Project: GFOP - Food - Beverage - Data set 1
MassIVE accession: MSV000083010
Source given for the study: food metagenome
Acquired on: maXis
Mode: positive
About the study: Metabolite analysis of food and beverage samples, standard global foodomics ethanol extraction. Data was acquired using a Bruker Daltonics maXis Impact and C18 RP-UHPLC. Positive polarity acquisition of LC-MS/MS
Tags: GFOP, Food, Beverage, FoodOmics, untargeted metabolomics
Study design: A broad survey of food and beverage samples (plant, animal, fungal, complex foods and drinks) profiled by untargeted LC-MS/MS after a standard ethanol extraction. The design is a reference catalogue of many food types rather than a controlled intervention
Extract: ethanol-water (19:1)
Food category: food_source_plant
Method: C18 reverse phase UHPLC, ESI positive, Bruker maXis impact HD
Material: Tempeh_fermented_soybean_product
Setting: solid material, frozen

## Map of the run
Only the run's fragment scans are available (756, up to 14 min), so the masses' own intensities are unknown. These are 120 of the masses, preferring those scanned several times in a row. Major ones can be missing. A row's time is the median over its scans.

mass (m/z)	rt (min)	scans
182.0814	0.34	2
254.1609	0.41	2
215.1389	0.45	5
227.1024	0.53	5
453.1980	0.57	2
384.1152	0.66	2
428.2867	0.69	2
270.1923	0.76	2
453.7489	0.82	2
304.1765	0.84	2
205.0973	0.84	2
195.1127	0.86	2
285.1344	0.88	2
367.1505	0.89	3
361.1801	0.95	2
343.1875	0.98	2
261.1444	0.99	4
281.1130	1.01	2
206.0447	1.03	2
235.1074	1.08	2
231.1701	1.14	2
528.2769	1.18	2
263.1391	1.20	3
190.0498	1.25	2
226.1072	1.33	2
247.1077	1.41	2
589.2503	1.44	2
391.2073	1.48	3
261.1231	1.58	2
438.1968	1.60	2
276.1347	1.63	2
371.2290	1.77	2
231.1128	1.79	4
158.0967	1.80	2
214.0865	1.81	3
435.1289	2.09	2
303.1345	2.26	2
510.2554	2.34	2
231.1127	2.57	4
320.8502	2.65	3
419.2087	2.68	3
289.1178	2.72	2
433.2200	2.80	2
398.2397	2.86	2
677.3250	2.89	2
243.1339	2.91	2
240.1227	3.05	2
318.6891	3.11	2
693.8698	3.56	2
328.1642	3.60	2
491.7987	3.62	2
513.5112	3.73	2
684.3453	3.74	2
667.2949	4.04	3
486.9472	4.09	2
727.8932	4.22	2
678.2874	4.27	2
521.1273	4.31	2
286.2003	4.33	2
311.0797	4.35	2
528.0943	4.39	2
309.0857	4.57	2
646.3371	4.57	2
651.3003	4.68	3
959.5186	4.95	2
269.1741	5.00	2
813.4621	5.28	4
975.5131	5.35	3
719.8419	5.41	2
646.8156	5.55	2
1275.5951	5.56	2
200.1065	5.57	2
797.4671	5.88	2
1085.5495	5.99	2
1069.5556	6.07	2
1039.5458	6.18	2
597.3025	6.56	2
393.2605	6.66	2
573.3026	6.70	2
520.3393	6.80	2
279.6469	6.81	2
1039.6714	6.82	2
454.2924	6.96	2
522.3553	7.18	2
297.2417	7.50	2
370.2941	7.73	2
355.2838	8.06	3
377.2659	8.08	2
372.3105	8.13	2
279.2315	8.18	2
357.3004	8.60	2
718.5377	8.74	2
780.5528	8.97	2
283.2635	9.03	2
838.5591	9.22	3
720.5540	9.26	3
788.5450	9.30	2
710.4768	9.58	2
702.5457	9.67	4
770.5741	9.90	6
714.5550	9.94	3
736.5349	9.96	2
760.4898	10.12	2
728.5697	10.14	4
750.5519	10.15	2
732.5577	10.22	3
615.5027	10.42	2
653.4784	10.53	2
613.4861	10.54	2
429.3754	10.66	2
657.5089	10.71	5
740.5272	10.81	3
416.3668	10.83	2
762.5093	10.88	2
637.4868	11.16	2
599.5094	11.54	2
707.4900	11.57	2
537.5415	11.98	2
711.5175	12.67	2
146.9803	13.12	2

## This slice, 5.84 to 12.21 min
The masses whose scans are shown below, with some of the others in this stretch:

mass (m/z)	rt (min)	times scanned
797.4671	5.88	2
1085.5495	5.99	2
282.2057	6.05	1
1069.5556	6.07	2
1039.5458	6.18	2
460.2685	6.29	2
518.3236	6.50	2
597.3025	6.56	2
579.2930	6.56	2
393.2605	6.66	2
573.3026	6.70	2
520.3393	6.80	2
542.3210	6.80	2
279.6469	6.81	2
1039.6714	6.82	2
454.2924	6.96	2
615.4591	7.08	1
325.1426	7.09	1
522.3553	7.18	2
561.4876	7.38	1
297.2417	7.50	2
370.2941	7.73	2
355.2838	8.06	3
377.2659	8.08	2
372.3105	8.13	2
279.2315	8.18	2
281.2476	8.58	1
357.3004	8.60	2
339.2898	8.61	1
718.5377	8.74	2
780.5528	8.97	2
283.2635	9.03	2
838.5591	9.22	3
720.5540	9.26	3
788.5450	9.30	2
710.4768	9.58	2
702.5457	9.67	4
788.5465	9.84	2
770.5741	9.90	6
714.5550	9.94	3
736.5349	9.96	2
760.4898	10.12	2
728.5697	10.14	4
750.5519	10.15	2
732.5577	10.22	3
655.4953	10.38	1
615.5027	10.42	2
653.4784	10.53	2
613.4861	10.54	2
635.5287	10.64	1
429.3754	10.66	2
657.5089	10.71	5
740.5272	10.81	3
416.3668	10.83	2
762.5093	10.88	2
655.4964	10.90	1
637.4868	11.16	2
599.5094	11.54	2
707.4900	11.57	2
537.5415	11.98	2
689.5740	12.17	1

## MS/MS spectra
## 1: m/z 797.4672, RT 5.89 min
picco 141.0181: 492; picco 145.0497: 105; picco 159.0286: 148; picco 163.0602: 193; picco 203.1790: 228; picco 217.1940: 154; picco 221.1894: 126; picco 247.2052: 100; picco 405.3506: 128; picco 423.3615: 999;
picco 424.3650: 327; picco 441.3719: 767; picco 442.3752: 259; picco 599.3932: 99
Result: [M+H]+ of C42H68O14; a weak lead is Soyasaponin III, CC1(C)CC(O)C2(C)CCC3(C)C(=CCC4C5(C)CCC(OC6OC(C(=O)O)C(O)C(O)C6OC6OC(CO)C(O)C(O)C6O)C(C)(CO)C5CCC43C)C2C1 or something close to it. Class: Prenol lipids.
Assigned peaks:
599.3932 = C36H55O7+
441.3719 = C30H49O2+
423.3615 = C30H47O+
405.3506 = C30H45+
247.2052 = C17H27O+
221.1894 = C15H25O+
203.1790 = C15H23+
163.0602 = C6H11O5+
159.0286 = C6H7O5+
145.0497 = C6H9O4+
141.0181 = C6H5O4+

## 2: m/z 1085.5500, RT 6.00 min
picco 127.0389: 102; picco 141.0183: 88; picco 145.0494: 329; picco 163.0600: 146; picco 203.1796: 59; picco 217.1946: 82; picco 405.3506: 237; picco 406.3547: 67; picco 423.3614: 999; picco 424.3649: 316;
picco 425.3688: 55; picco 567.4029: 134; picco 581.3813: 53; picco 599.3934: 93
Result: [M+H]+ of C54H84O22; probably CC1=C(O)C(=O)CC(OC2CC(C)(C)CC3C4=CCC5C6(C)CCC(OC7OC(C(=O)O)C(O)C(O)C7OC7OC(CO)C(O)C(O)C7OC7OC(CO)C(O)C(O)C7O)C(C)(CO)C6CCC5(C)C4(C)CCC23C)O1 or a near isomer. Class: Prenol lipids.
Assigned peaks:
599.3934 = C36H55O7+
423.3614 = C30H47O+
405.3506 = C30H45+
217.1946 = C16H25+
203.1796 = C15H23+
163.0600 = C6H11O5+
145.0494 = C6H9O4+
141.0183 = C6H5O4+
127.0389 = C6H7O3+

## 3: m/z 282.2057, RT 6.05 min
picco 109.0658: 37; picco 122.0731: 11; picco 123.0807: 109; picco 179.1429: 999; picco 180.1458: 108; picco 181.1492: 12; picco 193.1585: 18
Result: Best ion formula, uncertain: C16H28NO3+.
Assigned peaks:
179.1429 = C12H19O+
123.0807 = C8H11O+

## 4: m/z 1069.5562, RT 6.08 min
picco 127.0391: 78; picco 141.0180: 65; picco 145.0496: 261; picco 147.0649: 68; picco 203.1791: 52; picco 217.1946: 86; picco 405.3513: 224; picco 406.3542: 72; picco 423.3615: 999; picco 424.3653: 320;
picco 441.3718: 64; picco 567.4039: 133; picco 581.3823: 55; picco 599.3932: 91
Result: [M+H]+ of C54H84O21; probably Soyasaponin bg, CC1=C(O)C(=O)CC(OC2CC(C)(C)CC3C4=CCC5C6(C)CCC(OC7OC(C(=O)O)C(O)C(O)C7OC7OC(CO)C(O)C(O)C7OC7OC(C)C(O)C(O)C7O)C(C)(CO)C6CCC5(C)C4(C)CCC23C)O1 or a near isomer.
Assigned peaks:
599.3932 = C36H55O7+
441.3718 = C30H49O2+
423.3615 = C30H47O+
405.3513 = C30H45+
217.1946 = C16H25+
203.1791 = C15H23+
147.0649 = C6H11O4+
145.0496 = C6H9O4+
141.0180 = C6H5O4+
127.0391 = C6H7O3+

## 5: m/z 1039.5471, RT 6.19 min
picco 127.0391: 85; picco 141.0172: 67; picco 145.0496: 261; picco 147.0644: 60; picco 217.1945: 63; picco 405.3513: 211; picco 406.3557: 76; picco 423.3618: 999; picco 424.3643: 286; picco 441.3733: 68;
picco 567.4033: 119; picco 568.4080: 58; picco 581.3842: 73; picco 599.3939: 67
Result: [M+H]+ of C53H82O20; probably 3-Rha(1-2)Ara(1-2)GluA-22-DDMP Soyasaponenol B (NMR), CC1=C(O)C(=O)CC(OC2CC(C)(C)CC3C4=CCC5C6(C)CCC(OC7OC(C(=O)O)C(O)C(O)C7OC7OCC(O)C(O)C7OC7OC(C)C(O)C(O)C7O)C(C)(CO)C6CCC5(C)C4(C)CCC23C)O1 or a near isomer. Class: Organooxygen compounds.
Assigned peaks:
599.3939 = C36H55O7+
581.3842 = C36H53O6+
441.3733 = C30H49O2+
423.3618 = C30H47O+
405.3513 = C30H45+
217.1945 = C16H25+
145.0496 = C6H9O4+
127.0391 = C6H7O3+

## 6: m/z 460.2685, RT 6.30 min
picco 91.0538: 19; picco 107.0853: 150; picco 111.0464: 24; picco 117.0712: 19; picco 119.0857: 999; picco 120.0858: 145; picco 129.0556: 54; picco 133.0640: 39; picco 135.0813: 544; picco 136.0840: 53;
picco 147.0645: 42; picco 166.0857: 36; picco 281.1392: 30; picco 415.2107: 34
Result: Small ions: 135.0813 C9H11O+, 129.0556 C6H9O3+, 119.0857 C9H11+, 107.0853 C8H11+. No formula scored well. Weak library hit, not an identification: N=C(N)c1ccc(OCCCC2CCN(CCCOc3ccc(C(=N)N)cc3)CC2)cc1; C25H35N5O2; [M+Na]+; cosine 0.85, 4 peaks.

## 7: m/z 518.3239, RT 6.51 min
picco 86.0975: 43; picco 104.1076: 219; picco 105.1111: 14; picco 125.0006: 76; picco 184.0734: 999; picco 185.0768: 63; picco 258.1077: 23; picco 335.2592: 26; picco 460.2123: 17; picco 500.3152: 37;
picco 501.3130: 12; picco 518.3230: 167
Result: Fragments are those of a lysophosphatidylcholine. Mass fits LPC 18:3, C26H48NO7P, as [M+H]+. Double-bond position and branching are not determined.
Assigned peaks:
518.3230 = C26H49NO7P+ (precursor)
184.0734 = C5H15NO4P+
125.0006 = C2H6O4P+
104.1076 = C5H14NO+
86.0975 = C5H12N+

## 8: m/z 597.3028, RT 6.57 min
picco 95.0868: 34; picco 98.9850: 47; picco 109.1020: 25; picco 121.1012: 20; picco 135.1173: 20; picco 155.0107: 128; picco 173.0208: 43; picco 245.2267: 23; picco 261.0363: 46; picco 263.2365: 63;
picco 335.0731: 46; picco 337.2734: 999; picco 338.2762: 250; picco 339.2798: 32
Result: Tentatively the lipid LPI 18:2 (C27H49O12P, [M+H]+).
Assigned peaks:
337.2734 = C21H37O3+
335.0731 = C9H20O11P+
263.2365 = C18H31O+
261.0363 = C6H14O9P+
173.0208 = C3H10O6P+
155.0107 = C3H8O5P+
98.9850 = H4O4P+

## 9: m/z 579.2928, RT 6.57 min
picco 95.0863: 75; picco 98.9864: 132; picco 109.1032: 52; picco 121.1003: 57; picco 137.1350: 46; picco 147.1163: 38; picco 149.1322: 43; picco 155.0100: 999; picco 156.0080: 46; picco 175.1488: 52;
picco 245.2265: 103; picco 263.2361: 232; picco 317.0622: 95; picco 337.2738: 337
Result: Comes out with scan 8, and the two masses fit one molecule, C27H49O12P, as [M+H]+ there and [M+H-H2O]+ here. So this ion is probably C27H48O11P+.
Assigned peaks:
337.2738 = C21H37O3+
263.2361 = C18H31O+
245.2265 = C18H29+
175.1488 = C13H19+
155.0100 = C3H8O5P+
149.1322 = C11H17+
95.0863 = C7H11+

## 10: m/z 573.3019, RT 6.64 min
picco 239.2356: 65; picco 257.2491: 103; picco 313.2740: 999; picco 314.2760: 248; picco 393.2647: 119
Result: Likely the lipid LPI 16:0 (C25H49O12P, [M+H]+).
Assigned peaks:
393.2647 = C23H37O5+
313.2740 = C19H37O3+
257.2491 = C16H33O2+

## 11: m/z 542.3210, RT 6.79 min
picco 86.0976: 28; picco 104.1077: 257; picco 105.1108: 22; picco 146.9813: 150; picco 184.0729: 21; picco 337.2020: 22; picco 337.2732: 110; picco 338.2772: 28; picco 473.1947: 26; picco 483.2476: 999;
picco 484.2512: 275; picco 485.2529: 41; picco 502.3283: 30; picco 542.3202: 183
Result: C26H50NNaO7P+; most likely C26H50NO7P as [M+Na]+. No structure assigned. Class: Glycerophospholipids.
Assigned peaks:
483.2476 = C23H41NaO7P+
146.9813 = C2H5NaO4P+
104.1077 = C5H14NO+

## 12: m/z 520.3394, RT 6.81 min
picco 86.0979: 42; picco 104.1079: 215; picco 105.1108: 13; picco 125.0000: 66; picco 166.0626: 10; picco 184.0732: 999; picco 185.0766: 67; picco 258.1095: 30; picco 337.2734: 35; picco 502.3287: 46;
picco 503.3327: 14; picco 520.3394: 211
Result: Appears at about the same time as scan 11, and together they fit one molecule, C26H50NO7P, as [M+Na]+ there and [M+H]+ here. LPC 18:2, C26H50NO7P, [M+H]+; lysophosphatidylcholine by its class-specific fragments. The chain is known only by its carbons and double bonds.
Assigned peaks:
520.3394 = C26H51NO7P+ (precursor)
502.3287 = C26H49NO6P+
184.0732 = C5H15NO4P+
125.0000 = C2H6O4P+
104.1079 = C5H14NO+

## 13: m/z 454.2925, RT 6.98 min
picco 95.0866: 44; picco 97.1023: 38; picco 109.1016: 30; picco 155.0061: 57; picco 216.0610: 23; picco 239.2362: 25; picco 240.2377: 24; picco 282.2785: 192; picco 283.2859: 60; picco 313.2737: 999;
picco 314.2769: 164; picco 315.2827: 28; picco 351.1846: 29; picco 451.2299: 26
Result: [M+H]+ of LPE 16:0, C21H44NO7P (rule-based lipid annotation).
Assigned peaks:
313.2737 = C19H37O3+
282.2785 = C18H36NO+
95.0866 = C7H11+

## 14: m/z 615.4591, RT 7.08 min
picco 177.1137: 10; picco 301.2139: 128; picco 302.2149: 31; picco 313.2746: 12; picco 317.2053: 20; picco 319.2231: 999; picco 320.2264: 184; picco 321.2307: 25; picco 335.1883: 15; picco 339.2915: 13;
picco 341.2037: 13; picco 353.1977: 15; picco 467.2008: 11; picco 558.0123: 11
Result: Best ion formula, uncertain: C36H64NaO6+. This spectrum alone may not be enough to confirm it.

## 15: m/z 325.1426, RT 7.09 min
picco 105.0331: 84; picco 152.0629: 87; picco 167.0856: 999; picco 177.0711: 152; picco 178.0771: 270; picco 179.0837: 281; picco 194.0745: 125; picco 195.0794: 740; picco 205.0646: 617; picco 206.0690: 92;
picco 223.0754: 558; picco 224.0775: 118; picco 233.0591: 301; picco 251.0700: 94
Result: C20H21O4+; most likely C20H20O4 as [M+H]+. No structure assigned.
Assigned peaks:
251.0700 = C16H11O3+
223.0754 = C15H11O2+
205.0646 = C15H9O+
194.0745 = C14H10O+•
178.0771 = C14H10+•
177.0711 = C14H9+
167.0856 = C13H11+
105.0331 = C7H5O+
Possible structures for C20H20O4 [M+H]+ (probability):
diethyl (E)-2,3-diphenylbut-2-enedioate, CCOC(=O)C(=C(C(=O)OCC)c1ccccc1)c1ccccc1: 0.34
not listed: 0.66

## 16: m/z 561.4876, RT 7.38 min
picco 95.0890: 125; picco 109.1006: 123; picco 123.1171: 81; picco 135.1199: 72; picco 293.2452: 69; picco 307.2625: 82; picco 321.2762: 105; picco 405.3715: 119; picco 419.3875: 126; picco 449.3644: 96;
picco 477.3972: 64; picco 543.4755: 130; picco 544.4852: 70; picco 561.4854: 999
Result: Best ion formula, uncertain: C36H65O4+.
Assigned peaks:
561.4854 = C36H65O4+ (precursor)
544.4852 = C36H64O3+•
543.4755 = C36H63O3+
477.3972 = C30H53O4+
449.3644 = C28H49O4+
419.3875 = C28H51O2+
405.3715 = C27H49O2+
307.2625 = C20H35O2+
123.1171 = C9H15+
109.1006 = C8H13+

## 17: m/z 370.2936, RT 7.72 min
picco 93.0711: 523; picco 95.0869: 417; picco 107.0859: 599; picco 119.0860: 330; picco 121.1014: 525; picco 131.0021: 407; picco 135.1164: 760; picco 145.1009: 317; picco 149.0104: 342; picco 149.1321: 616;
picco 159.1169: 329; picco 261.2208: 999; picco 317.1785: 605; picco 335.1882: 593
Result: The ion is C21H40NO4+.
Assigned peaks:
261.2208 = C18H29O+
159.1169 = C12H15+
149.1321 = C11H17+
145.1009 = C11H13+
135.1164 = C10H15+
121.1014 = C9H13+
119.0860 = C9H11+
107.0859 = C8H11+
95.0869 = C7H11+
93.0711 = C7H9+

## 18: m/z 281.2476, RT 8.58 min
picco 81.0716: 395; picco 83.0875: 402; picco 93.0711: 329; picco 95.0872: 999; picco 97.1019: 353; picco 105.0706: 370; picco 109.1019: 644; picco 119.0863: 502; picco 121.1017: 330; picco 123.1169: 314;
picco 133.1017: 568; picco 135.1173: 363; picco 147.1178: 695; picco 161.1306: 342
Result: The ion is C18H33O2+. Class: Fatty Acyls.
Assigned peaks:
147.1178 = C11H15+
135.1173 = C10H15+
133.1017 = C10H13+
123.1169 = C9H15+
121.1017 = C9H13+
119.0863 = C9H11+
109.1019 = C8H13+
105.0706 = C8H9+
97.1019 = C7H13+
93.0711 = C7H9+

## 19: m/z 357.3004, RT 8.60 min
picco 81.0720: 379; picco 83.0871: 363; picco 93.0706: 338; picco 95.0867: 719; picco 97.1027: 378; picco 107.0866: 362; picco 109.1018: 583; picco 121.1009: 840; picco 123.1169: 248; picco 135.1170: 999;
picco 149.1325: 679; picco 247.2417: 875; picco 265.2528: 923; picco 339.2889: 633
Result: C21H40O4, seen as [M+H]+: MG 18:1. Class: monoacylglycerol.
Assigned peaks:
339.2889 = C21H39O3+
265.2528 = C18H33O+
247.2417 = C18H31+
149.1325 = C11H17+
135.1170 = C10H15+
123.1169 = C9H15+
121.1009 = C9H13+
109.1018 = C8H13+
107.0866 = C8H11+
95.0867 = C7H11+
93.0706 = C7H9+

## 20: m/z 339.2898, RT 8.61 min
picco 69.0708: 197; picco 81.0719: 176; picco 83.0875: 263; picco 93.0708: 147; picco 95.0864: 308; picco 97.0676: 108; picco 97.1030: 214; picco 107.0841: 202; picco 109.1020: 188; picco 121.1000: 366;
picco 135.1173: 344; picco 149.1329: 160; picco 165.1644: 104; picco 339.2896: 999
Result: Comes out with scan 19, and together they fit one molecule, C21H40O4, as [M+H]+ there and [M+H-H2O]+ here. The ion is then C21H39O3+.

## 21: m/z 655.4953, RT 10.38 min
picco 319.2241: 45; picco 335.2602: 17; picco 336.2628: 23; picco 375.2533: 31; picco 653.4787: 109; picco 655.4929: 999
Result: C39H68NaO6+; most likely C39H68O6 as [M+Na]+. No structure assigned. This scan alone may not settle the call.
Assigned peaks:
655.4929 = C39H68NaO6+ (precursor)
335.2602 = C21H35O3+
319.2241 = C18H32NaO3+

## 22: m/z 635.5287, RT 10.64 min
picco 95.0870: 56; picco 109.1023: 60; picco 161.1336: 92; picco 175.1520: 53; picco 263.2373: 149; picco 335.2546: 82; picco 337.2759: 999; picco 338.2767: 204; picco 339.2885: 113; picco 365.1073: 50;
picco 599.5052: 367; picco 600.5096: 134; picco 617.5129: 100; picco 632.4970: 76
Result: Best ion formula, uncertain: C39H71O6+.
Assigned peaks:
617.5129 = C39H69O5+
599.5052 = C39H67O4+
339.2885 = C21H39O3+
337.2759 = C21H37O3+
263.2373 = C18H31O+
161.1336 = C12H17+
109.1023 = C8H13+

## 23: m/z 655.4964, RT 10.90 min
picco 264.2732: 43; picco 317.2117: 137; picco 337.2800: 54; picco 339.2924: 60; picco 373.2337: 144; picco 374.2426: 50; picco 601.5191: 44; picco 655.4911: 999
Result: Best ion formula, uncertain: C39H68NaO6+.
Assigned peaks:
655.4911 = C39H68NaO6+ (precursor)
374.2426 = C21H35NaO4+•
373.2337 = C21H34NaO4+
339.2924 = C21H39O3+

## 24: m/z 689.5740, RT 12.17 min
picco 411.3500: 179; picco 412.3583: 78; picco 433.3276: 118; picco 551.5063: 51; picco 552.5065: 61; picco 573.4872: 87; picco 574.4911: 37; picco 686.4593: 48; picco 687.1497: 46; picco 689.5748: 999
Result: C41H78NaO6+; most likely C41H78O6 as [M+Na]+. No structure assigned. Class: Glycerolipids.
Assigned peaks:
689.5748 = C41H78NaO6+ (precursor)
573.4872 = C35H66NaO4+
433.3276 = C25H46NaO4+
411.3500 = C25H47O4+

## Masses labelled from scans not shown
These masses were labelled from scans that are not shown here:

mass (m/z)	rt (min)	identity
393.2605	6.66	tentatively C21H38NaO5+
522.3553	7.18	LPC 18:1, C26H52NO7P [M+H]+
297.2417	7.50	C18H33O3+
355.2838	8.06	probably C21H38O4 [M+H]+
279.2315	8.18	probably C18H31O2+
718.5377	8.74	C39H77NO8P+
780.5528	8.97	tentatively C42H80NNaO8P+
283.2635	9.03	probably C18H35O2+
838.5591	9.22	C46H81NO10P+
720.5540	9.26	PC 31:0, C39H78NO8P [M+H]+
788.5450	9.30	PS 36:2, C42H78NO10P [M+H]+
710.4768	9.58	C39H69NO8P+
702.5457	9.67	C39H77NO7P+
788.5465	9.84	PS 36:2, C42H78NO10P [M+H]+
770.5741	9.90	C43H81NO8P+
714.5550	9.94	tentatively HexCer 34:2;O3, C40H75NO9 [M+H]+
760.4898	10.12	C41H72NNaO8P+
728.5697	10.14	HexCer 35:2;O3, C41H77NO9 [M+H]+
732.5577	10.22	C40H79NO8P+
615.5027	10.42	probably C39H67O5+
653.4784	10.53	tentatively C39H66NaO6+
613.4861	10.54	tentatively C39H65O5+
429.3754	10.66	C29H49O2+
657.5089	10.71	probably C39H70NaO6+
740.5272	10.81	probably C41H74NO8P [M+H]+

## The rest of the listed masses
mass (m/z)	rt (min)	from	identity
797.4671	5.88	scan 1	tentatively Soyasaponin III or an isomer, C42H68O14 [M+H]+
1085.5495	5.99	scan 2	likely CC1=C(O)C(=O)CC(OC2CC(C)(C)CC3C4=CCC5C6(C)CCC(OC7OC(C(=O)O)C(O)C(O)C7OC7OC(CO)C(O)C(O)C7OC7OC(CO)C(O)C(O)C7O)C(C)(CO)C6CCC5(C)C4(C)CCC23C)O1 or an isomer, C54H84O22 [M+H]+
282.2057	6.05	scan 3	tentatively C16H28NO3+
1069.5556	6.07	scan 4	likely Soyasaponin bg or an isomer, C54H84O21 [M+H]+
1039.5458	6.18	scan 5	likely 3-Rha(1-2)Ara(1-2)GluA-22-DDMP Soyasaponenol B (NMR) or an isomer, C53H82O20 [M+H]+
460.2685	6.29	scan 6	unassigned
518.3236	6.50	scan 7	LPC 18:3, C26H48NO7P [M+H]+
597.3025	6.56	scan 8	tentatively LPI 18:2, C27H49O12P [M+H]+
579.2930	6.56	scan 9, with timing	probably [M+H-H2O]+ of the molecule that gives 597.3025 (tentatively LPI 18:2)
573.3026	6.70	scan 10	likely LPI 16:0, C25H49O12P [M+H]+
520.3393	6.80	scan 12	LPC 18:2, C26H50NO7P [M+H]+
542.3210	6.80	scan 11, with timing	probably [M+Na]+ of the molecule that gives 520.3393 (LPC 18:2)
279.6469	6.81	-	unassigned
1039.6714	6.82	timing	probably [2M+H]+ of the molecule that gives 520.3393 (LPC 18:2)
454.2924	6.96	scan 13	LPE 16:0, C21H44NO7P [M+H]+
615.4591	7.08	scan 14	tentatively C36H64NaO6+
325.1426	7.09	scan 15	probably C20H20O4 [M+H]+
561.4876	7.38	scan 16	tentatively C36H65O4+
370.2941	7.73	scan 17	C21H40NO4+
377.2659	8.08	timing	probably [M+Na]+ of the molecule that gives 355.2838 (C21H38O4)
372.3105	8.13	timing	probably [M+NH4]+ of the molecule that gives 355.2838 (C21H38O4)
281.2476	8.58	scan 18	C18H33O2+
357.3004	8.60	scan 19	putatively MG 18:1, C21H40O4 [M+H]+
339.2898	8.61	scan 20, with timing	probably [M+H-H2O]+ of the molecule that gives 357.3004 (putatively MG 18:1)
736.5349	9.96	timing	probably [M+Na]+ of the molecule that gives 714.5550 (tentatively HexCer 34:2;O3)
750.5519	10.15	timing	probably [M+Na]+ of the molecule that gives 728.5697 (HexCer 35:2;O3)
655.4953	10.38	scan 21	probably C39H68O6 [M+Na]+
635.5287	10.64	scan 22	tentatively C39H71O6+
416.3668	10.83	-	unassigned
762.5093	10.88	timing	probably [M+Na]+ of the molecule that gives 740.5272 (C41H74NO8P)
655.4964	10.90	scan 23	tentatively C39H68NaO6+
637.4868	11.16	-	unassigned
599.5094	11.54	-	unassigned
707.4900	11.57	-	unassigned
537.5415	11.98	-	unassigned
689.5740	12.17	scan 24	probably C41H78O6 [M+Na]+

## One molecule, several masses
- At 6.56 min, 2 masses probably come from one molecule, tentatively LPI 18:2 (C27H49O12P): 597.3025 [M+H]+ and 579.2930 [M+H-H2O]+.
- At 6.80 min, 3 masses probably come from one molecule, LPC 18:2 (C26H50NO7P): 520.3393 [M+H]+, 542.3210 [M+Na]+ and 1039.6714 [2M+H]+.
- At 8.06 min, 3 masses probably come from one molecule, C21H38O4: 355.2838 [M+H]+, 377.2659 [M+Na]+ and 372.3105 [M+NH4]+.
- At 8.60 min, 2 masses probably come from one molecule, putatively MG 18:1 (C21H40O4): 357.3004 [M+H]+ and 339.2898 [M+H-H2O]+.
- At 9.94 min, 2 masses probably come from one molecule, tentatively HexCer 34:2;O3 (C40H75NO9): 714.5550 [M+H]+ and 736.5349 [M+Na]+.
- At 10.14 min, 2 masses probably come from one molecule, HexCer 35:2;O3 (C41H77NO9): 728.5697 [M+H]+ and 750.5519 [M+Na]+.
- At 10.81 min, 2 masses probably come from one molecule, C41H74NO8P: 740.5272 [M+H]+ and 762.5093 [M+Na]+.